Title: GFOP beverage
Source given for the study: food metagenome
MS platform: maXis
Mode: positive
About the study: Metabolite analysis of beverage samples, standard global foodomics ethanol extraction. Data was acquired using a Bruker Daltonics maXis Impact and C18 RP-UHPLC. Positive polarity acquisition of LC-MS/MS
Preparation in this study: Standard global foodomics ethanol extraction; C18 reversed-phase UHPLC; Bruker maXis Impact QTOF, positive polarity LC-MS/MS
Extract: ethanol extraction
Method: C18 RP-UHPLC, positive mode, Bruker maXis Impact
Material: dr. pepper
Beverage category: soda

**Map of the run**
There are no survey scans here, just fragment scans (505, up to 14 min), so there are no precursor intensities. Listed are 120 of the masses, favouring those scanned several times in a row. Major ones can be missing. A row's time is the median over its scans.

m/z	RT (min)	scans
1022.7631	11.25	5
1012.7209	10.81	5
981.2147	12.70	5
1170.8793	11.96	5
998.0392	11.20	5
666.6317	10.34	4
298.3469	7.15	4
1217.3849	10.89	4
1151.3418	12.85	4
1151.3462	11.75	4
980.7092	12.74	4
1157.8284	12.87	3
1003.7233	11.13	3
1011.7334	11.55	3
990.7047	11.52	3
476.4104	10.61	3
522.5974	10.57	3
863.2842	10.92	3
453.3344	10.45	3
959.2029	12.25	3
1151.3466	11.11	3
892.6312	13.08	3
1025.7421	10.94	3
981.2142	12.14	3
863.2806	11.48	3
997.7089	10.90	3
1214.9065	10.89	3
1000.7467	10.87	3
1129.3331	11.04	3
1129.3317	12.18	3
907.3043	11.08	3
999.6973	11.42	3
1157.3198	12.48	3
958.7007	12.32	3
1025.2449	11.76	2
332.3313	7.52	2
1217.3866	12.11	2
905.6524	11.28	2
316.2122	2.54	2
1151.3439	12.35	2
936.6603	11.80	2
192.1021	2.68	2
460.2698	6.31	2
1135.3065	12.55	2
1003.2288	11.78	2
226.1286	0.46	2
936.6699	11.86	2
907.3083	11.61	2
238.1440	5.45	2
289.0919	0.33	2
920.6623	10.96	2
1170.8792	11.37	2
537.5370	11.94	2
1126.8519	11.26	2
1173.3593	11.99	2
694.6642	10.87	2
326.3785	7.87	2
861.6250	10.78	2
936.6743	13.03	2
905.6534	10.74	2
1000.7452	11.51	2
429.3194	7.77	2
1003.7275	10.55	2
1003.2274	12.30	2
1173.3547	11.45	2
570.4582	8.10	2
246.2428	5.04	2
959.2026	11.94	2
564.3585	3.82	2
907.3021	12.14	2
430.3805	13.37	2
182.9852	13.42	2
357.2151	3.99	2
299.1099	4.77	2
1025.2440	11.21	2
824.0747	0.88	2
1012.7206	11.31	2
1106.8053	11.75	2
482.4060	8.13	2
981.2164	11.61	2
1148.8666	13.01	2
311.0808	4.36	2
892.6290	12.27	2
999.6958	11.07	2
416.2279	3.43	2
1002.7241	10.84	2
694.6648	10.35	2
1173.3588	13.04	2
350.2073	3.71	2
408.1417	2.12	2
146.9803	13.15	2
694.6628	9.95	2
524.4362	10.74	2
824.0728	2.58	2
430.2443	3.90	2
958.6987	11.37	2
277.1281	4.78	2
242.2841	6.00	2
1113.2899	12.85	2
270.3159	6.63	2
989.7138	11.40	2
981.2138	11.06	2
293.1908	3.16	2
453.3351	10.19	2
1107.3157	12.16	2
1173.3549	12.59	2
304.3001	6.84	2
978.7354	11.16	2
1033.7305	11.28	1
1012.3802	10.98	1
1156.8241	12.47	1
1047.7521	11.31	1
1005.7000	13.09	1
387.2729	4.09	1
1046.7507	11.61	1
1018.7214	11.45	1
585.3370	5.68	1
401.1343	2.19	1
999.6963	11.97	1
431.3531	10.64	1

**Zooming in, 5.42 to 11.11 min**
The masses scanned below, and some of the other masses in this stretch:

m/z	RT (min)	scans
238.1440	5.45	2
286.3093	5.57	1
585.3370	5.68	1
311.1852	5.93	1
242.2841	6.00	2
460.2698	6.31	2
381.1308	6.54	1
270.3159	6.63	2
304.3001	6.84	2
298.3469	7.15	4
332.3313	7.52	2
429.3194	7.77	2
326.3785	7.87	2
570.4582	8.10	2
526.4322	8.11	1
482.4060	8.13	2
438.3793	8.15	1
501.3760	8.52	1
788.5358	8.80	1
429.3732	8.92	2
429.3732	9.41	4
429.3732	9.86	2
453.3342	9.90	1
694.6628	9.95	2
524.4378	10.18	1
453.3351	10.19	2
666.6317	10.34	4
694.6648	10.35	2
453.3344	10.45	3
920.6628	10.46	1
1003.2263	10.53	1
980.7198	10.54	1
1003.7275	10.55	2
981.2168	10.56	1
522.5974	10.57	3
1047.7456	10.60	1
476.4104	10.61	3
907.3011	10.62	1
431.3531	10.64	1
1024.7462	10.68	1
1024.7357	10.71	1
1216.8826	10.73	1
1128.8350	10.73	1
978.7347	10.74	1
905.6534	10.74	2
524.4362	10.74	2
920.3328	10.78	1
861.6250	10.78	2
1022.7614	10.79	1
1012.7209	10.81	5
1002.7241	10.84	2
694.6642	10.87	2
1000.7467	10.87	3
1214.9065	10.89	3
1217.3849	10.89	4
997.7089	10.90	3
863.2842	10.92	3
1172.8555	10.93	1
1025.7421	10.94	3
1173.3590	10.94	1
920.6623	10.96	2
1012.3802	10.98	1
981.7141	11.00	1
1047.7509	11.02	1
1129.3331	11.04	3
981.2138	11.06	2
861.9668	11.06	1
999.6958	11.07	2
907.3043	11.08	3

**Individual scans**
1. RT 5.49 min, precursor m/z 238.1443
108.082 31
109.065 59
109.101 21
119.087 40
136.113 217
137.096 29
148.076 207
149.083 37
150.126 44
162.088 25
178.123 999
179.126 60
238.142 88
C13H20NO3+; most likely C13H19NO3 as [M+H]+. No structure assigned.
Peaks: 109.065 = C7H9O+ | 136.113 = C9H14N+ | 148.076 = C9H10NO+ (C4H10O2 lost) | 178.123 = C11H16NO+ (C2H4O2 lost) | 238.142 = C13H20NO3+ precursor

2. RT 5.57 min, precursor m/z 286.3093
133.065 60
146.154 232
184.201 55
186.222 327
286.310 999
Ion formula probably C18H40NO+.
Peaks: 146.154 = C8H20NO+ | 186.222 = C12H28N+ | 286.310 = C18H40NO+ precursor

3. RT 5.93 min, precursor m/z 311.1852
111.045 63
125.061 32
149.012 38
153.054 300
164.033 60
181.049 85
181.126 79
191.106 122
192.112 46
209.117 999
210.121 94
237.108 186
Ion formula probably C17H27O5+. This spectrum alone may not be enough to confirm it.

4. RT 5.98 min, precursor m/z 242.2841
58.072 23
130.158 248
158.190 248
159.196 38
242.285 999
The ion is C16H36N+.

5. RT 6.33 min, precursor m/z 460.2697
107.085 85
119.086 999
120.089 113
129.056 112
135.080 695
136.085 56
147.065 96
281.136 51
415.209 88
By mass alone: 129.056 C6H9O3+, 119.086 C9H11+, 107.085 C8H11+. Formula: undetermined. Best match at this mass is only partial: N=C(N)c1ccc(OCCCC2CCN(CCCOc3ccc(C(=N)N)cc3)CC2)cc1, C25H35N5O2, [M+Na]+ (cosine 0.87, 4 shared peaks).

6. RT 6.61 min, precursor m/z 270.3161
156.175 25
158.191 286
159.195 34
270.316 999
[M]+ of C18H40N, probably Dimethyldioctylammonium, CCCCCCCC[N+](C)(C)CCCCCCCC. Likely class: Organonitrogen compounds.
Peaks: 156.175 = C10H22N+ | 158.191 = C10H24N+ | 270.316 = C18H40N+ precursor
Structure candidates for C18H40N [M]+, most likely first: Dimethyldioctylammonium, CCCCCCCC[N+](C)(C)CCCCCCCC 0.83 | something else 0.17

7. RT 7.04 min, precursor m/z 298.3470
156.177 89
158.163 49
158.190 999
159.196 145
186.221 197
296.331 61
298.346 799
Ion formula probably C20H44N+. This spectrum alone may not be enough to confirm it.
Peaks: 158.190 = C10H24N+ | 298.346 = C20H44N+ precursor

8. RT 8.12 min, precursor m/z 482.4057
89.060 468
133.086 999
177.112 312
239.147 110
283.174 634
Tentatively CCCCCCCCCCCCCOCCOCCOCCOCCOCCOCCO or a related isomer (C25H52O7, [M+NH4]+). Likely class: Organooxygen compounds.
Peaks: 283.174 = C12H27O7+

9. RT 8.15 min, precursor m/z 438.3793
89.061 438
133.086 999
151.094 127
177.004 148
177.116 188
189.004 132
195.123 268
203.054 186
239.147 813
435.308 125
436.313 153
C23H52NO6+; most likely C23H48O6 as [M+NH4]+. No structure assigned.

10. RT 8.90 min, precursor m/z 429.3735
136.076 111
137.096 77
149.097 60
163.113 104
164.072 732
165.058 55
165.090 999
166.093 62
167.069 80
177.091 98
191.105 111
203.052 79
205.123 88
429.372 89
Ion formula probably C29H49O2+. This spectrum alone may not be enough to confirm it.

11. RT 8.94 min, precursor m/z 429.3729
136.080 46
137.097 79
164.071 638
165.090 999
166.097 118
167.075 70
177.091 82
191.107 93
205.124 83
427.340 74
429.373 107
Ion formula probably C29H49O2+. This spectrum alone may not be enough to confirm it.

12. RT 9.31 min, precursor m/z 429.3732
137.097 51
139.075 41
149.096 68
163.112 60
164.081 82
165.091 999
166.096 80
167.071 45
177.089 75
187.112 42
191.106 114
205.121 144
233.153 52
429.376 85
C29H49O2+; most likely C29H48O2 as [M+H]+. No structure assigned. Likely class: Prenol lipids.
Peaks: 137.097 = C9H13O+ | 139.075 = C8H11O2+ | 149.096 = C10H13O+ | 163.112 = C11H15O+ | 165.091 = C10H13O2+ | 187.112 = C13H15O+ | 191.106 = C12H15O2+ | 233.153 = C15H21O2+ | 429.376 = C29H49O2+ precursor

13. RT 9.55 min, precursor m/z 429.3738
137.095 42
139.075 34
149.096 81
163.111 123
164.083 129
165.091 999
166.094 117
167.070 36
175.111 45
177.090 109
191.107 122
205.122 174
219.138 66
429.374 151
C29H49O2+; most likely C29H48O2 as [M+H]+. No structure assigned. Likely class: Prenol lipids.
Peaks: 149.096 = C10H13O+ | 163.111 = C11H15O+ | 164.083 = C10H12O2+• | 165.091 = C10H13O2+ | 175.111 = C12H15O+ | 191.107 = C12H15O2+ | 219.138 = C14H19O2+ | 429.374 = C29H49O2+ precursor

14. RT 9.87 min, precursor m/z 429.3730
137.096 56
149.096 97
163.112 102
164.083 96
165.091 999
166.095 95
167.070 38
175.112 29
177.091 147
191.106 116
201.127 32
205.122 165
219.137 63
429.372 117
Ion formula probably C29H49O2+.
Peaks: 137.096 = C9H13O+ | 149.096 = C10H13O+ | 163.112 = C11H15O+ | 165.091 = C10H13O2+ | 177.091 = C11H13O2+ | 205.122 = C13H17O2+ | 429.372 = C29H49O2+ precursor

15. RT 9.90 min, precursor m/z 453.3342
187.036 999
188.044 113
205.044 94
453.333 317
Ion formula probably C28H46NaO3+.
Peaks: 187.036 = C9H8NaO3+ | 453.333 = C28H46NaO3+ precursor
Structure candidates for C28H46O3 [M+Na]+, most likely first: Cc1c(O)cc2c(c1C=O)OC(C)(CCCC(C)CCCC(C)CCCC(C)C)CC2 0.11 | Cc1cc(O)c(C=O)c2c1OC(C)(CCCC(C)CCCC(C)CCCC(C)C)CC2 0.10 | CC(=O)c1c(O)ccc2c1OC(C)(CCCC(C)CCCC(C)CCCC(C)C)CC2 0.06 | CC(=O)c1cc2c(cc1O)OC(C)(CCCC(C)CCCC(C)CCCC(C)C)CC2 0.04 | something else 0.69

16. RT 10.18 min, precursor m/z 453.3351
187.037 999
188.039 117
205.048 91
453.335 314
Ion formula probably C28H46NaO3+.
Peaks: 187.037 = C9H8NaO3+ | 453.335 = C28H46NaO3+ precursor
Structure candidates for C28H46O3 [M+Na]+, most likely first: Cc1c(O)cc2c(c1C=O)OC(C)(CCCC(C)CCCC(C)CCCC(C)C)CC2 0.11 | Cc1cc(O)c(C=O)c2c1OC(C)(CCCC(C)CCCC(C)CCCC(C)C)CC2 0.10 | CC(=O)c1c(O)ccc2c1OC(C)(CCCC(C)CCCC(C)CCCC(C)C)CC2 0.06 | CC(=O)c1cc2c(cc1O)OC(C)(CCCC(C)CCCC(C)CCCC(C)C)CC2 0.04 | something else 0.69

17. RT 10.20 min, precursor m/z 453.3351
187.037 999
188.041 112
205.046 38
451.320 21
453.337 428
Ion formula probably C28H46NaO3+.
Peaks: 187.037 = C9H8NaO3+ | 453.337 = C28H46NaO3+ precursor
Structure candidates for C28H46O3 [M+Na]+, most likely first: Cc1c(O)cc2c(c1C=O)OC(C)(CCCC(C)CCCC(C)CCCC(C)C)CC2 0.11 | Cc1cc(O)c(C=O)c2c1OC(C)(CCCC(C)CCCC(C)CCCC(C)C)CC2 0.10 | CC(=O)c1c(O)ccc2c1OC(C)(CCCC(C)CCCC(C)CCCC(C)C)CC2 0.06 | CC(=O)c1cc2c(cc1O)OC(C)(CCCC(C)CCCC(C)CCCC(C)C)CC2 0.04 | something else 0.69

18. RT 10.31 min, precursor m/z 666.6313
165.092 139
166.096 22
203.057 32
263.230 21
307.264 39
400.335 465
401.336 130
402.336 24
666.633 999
Ranked ion formulas (unconfirmed): C42H85NO2P+ 0.12. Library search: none.

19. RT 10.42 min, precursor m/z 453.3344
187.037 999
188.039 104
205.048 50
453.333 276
Ion formula probably C28H46NaO3+.
Peaks: 187.037 = C9H8NaO3+ | 453.333 = C28H46NaO3+ precursor
Structure candidates for C28H46O3 [M+Na]+, most likely first: Cc1c(O)cc2c(c1C=O)OC(C)(CCCC(C)CCCC(C)CCCC(C)C)CC2 0.11 | Cc1cc(O)c(C=O)c2c1OC(C)(CCCC(C)CCCC(C)CCCC(C)C)CC2 0.10 | CC(=O)c1c(O)ccc2c1OC(C)(CCCC(C)CCCC(C)CCCC(C)C)CC2 0.06 | CC(=O)c1cc2c(cc1O)OC(C)(CCCC(C)CCCC(C)CCCC(C)C)CC2 0.04 | something else 0.69

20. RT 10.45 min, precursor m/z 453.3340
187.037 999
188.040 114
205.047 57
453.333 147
Ion formula probably C28H46NaO3+.
Peaks: 187.037 = C9H8NaO3+ | 453.333 = C28H46NaO3+ precursor
Structure candidates for C28H46O3 [M+Na]+, most likely first: Cc1c(O)cc2c(c1C=O)OC(C)(CCCC(C)CCCC(C)CCCC(C)C)CC2 0.11 | Cc1cc(O)c(C=O)c2c1OC(C)(CCCC(C)CCCC(C)CCCC(C)C)CC2 0.10 | CC(=O)c1c(O)ccc2c1OC(C)(CCCC(C)CCCC(C)CCCC(C)C)CC2 0.06 | CC(=O)c1cc2c(cc1O)OC(C)(CCCC(C)CCCC(C)CCCC(C)C)CC2 0.04 | something else 0.69

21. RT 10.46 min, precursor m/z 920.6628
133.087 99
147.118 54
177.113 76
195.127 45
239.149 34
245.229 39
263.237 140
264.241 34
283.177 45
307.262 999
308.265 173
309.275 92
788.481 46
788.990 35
By mass alone: 147.118 C11H15+. Formula: undetermined. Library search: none.

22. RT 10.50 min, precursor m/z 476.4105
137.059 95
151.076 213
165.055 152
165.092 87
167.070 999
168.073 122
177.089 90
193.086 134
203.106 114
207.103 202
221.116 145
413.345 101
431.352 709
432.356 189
Ranked ion formulas (unconfirmed): C30H54NO3+ 0.71. The first would be C30H53NO3 as [M+H]+. If C30H54NO3+: assigned ions: 431.352 C28H47O3+, 207.103 C12H15O3+, 193.086 C11H13O3+, 167.070 C9H11O3+, 165.092 C10H13O2+, 165.055 C9H9O3+, 151.076 C9H11O2+. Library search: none.

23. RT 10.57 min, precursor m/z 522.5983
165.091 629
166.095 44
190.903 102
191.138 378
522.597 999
The ion is C36H76N+. This scan alone may not settle the call. Much of the strong signal is not assigned to this ion.

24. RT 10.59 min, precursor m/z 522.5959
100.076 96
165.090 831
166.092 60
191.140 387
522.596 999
Ion formula probably C36H76N+. This scan alone may not settle the call. Much of the strong signal is not assigned to this ion.

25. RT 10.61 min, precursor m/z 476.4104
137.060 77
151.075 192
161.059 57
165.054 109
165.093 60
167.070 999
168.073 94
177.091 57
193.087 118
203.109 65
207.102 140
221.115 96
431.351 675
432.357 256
Ranked ion formulas (unconfirmed): C30H54NO3+ 0.79. The first would be C30H53NO3 as [M+H]+. If C30H54NO3+: assigned ions: 431.351 C28H47O3+, 207.102 C12H15O3+, 193.087 C11H13O3+, 177.091 C11H13O2+, 167.070 C9H11O3+, 161.059 C10H9O2+, 151.075 C9H11O2+, 137.060 C8H9O2+. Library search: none.

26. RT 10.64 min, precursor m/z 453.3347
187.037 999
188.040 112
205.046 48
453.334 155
Ion formula probably C28H46NaO3+.
Peaks: 187.037 = C9H8NaO3+ | 453.334 = C28H46NaO3+ precursor
Structure candidates for C28H46O3 [M+Na]+, most likely first: Cc1c(O)cc2c(c1C=O)OC(C)(CCCC(C)CCCC(C)CCCC(C)C)CC2 0.11 | Cc1cc(O)c(C=O)c2c1OC(C)(CCCC(C)CCCC(C)CCCC(C)C)CC2 0.10 | CC(=O)c1c(O)ccc2c1OC(C)(CCCC(C)CCCC(C)CCCC(C)C)CC2 0.06 | CC(=O)c1cc2c(cc1O)OC(C)(CCCC(C)CCCC(C)CCCC(C)C)CC2 0.04 | something else 0.69

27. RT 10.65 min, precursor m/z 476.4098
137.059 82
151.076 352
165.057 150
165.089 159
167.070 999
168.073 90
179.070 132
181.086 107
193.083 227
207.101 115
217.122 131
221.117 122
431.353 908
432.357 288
Losses from the precursor: C2H7N to 431.353. Ranked ion formulas (unconfirmed): C30H54NO3+ 0.66. The first would be C30H53NO3 as [M+H]+. If C30H54NO3+: assigned ions: 431.353 C28H47O3+, 181.086 C10H13O3+, 179.070 C10H11O3+, 167.070 C9H11O3+, 151.076 C9H11O2+. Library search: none.

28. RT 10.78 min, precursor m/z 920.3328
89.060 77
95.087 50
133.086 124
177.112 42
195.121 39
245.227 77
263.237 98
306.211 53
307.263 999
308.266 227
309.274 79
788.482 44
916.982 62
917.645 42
By mass alone: 95.087 C7H11+, 89.060 C4H9O2+. Formula: undetermined. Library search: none.

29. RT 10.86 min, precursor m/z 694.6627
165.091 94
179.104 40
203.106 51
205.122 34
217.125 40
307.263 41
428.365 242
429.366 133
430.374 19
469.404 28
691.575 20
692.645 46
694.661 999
Ranked ion formulas (unconfirmed): C44H89NO2P+ 0.17. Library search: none.

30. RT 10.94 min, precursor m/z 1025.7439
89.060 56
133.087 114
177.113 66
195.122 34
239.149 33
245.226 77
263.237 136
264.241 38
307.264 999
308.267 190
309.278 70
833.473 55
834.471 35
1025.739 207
By mass alone: 89.060 C4H9O2+. Formula: undetermined. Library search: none.

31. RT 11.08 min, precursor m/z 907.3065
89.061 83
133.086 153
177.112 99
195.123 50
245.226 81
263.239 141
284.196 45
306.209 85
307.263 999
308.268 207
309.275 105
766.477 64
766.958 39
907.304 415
By mass alone: 89.061 C4H9O2+. Formula: undetermined. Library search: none.

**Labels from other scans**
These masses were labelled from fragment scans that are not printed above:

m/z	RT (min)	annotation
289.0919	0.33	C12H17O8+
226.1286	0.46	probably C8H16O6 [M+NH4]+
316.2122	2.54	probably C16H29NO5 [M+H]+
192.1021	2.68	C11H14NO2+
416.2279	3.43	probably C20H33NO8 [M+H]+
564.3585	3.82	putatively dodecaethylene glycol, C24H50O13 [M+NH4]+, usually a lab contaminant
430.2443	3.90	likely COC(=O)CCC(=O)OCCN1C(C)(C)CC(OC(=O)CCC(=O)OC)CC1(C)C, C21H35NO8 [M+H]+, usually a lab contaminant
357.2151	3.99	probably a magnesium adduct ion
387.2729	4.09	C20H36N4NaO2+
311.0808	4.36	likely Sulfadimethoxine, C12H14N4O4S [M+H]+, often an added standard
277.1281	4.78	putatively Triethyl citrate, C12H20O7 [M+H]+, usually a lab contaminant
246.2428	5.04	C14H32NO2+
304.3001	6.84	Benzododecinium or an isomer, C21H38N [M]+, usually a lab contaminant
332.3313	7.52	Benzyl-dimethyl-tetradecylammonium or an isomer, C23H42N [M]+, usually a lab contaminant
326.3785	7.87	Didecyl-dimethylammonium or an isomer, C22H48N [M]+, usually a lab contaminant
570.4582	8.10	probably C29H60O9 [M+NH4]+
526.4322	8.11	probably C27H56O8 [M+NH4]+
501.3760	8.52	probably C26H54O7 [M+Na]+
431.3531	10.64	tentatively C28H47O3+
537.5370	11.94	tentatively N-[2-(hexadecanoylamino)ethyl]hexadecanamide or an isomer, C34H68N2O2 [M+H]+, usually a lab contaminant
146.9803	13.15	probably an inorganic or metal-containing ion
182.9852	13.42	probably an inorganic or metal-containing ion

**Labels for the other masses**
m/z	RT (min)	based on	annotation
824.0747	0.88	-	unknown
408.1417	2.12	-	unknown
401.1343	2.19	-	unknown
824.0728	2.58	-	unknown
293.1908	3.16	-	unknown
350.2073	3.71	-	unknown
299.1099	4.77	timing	probably [M+Na]+ of the molecule that gives 277.1281 (putatively Triethyl citrate), usually a lab contaminant
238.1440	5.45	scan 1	probably C13H19NO3 [M+H]+
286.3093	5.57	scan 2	tentatively C18H40NO+
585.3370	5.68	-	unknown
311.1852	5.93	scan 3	tentatively C17H27O5+
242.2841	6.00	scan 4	probably C16H36N+
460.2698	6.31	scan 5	unknown
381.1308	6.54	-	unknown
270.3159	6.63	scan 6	likely Dimethyldioctylammonium, C18H40N [M]+, usually a lab contaminant
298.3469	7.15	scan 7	tentatively C20H44N+
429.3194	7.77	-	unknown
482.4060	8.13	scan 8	tentatively CCCCCCCCCCCCCOCCOCCOCCOCCOCCOCCO or an isomer, C25H52O7 [M+NH4]+, usually a lab contaminant
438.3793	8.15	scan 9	probably C23H48O6 [M+NH4]+
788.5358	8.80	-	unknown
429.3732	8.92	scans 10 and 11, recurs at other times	tentatively C29H49O2+ (perhaps background, or a peak's tail)
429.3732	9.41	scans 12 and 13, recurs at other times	probably C29H48O2 [M+H]+ (perhaps background, or a peak's tail)
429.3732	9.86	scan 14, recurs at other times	tentatively C29H49O2+ (perhaps background, or a peak's tail)
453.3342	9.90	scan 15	tentatively C28H46NaO3+
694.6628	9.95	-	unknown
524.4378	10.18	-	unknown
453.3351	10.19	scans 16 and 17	tentatively C28H46NaO3+
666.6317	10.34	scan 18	unknown
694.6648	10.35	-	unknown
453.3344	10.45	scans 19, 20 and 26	tentatively C28H46NaO3+
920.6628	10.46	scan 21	unknown
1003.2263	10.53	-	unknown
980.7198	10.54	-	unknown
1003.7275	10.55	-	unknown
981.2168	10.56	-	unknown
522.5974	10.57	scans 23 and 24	probably C36H76N+ (the spectrum may be mixed)
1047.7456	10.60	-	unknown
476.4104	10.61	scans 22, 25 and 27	unknown
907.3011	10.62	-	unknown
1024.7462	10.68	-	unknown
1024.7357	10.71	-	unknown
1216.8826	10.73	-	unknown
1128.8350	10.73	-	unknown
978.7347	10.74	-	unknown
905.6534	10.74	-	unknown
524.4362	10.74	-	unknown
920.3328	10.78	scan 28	unknown
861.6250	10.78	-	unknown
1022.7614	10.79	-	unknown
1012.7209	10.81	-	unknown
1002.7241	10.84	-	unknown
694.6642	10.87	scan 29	unknown
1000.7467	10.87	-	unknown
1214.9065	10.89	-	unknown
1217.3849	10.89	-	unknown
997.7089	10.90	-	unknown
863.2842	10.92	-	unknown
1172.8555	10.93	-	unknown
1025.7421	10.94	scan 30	unknown
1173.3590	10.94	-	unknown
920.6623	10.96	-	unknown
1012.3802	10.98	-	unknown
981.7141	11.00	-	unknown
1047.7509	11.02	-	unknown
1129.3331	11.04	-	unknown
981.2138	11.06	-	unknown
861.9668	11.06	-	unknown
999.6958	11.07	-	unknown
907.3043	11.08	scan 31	unknown
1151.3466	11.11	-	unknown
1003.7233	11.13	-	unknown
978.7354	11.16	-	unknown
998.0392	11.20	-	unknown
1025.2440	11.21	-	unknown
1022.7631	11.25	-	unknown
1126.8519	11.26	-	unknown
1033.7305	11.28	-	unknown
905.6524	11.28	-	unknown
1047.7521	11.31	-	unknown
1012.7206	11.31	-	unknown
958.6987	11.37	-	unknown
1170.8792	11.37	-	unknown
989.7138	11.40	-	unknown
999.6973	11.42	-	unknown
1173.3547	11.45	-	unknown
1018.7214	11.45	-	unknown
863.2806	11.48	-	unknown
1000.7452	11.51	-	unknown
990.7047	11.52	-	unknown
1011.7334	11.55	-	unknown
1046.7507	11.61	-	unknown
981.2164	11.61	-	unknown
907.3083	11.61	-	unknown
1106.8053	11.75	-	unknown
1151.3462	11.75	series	likely an ethoxylated polymer, one of a series with steps of C2H4O
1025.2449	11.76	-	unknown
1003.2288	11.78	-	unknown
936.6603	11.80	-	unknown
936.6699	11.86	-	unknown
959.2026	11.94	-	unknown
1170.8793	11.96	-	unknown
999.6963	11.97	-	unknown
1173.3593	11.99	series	likely an ethoxylated polymer, one of a series with steps of C2H4O
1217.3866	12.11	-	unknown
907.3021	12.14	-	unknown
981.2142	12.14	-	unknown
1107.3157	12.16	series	likely an ethoxylated polymer, one of a series with steps of C2H4O
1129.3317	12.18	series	likely an ethoxylated polymer, one of a series with steps of C2H4O
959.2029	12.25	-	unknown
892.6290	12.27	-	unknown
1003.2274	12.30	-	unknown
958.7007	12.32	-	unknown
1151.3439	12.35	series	likely an ethoxylated polymer, one of a series with steps of C2H4O
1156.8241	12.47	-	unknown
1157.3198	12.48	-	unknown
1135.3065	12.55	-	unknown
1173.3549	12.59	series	likely an ethoxylated polymer, one of a series with steps of C2H4O
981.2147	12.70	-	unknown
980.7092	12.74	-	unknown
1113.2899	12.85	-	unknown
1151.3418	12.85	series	likely an ethoxylated polymer, one of a series with steps of C2H4O
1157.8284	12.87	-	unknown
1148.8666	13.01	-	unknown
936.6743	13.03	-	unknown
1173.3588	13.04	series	likely an ethoxylated polymer, one of a series with steps of C2H4O
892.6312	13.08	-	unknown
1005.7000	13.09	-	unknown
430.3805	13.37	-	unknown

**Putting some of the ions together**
- At 4.78 min, 2 masses probably come from one molecule, putatively Triethyl citrate (C12H20O7), usually a lab contaminant: 277.1281 [M+H]+ and 299.1099 [M+Na]+.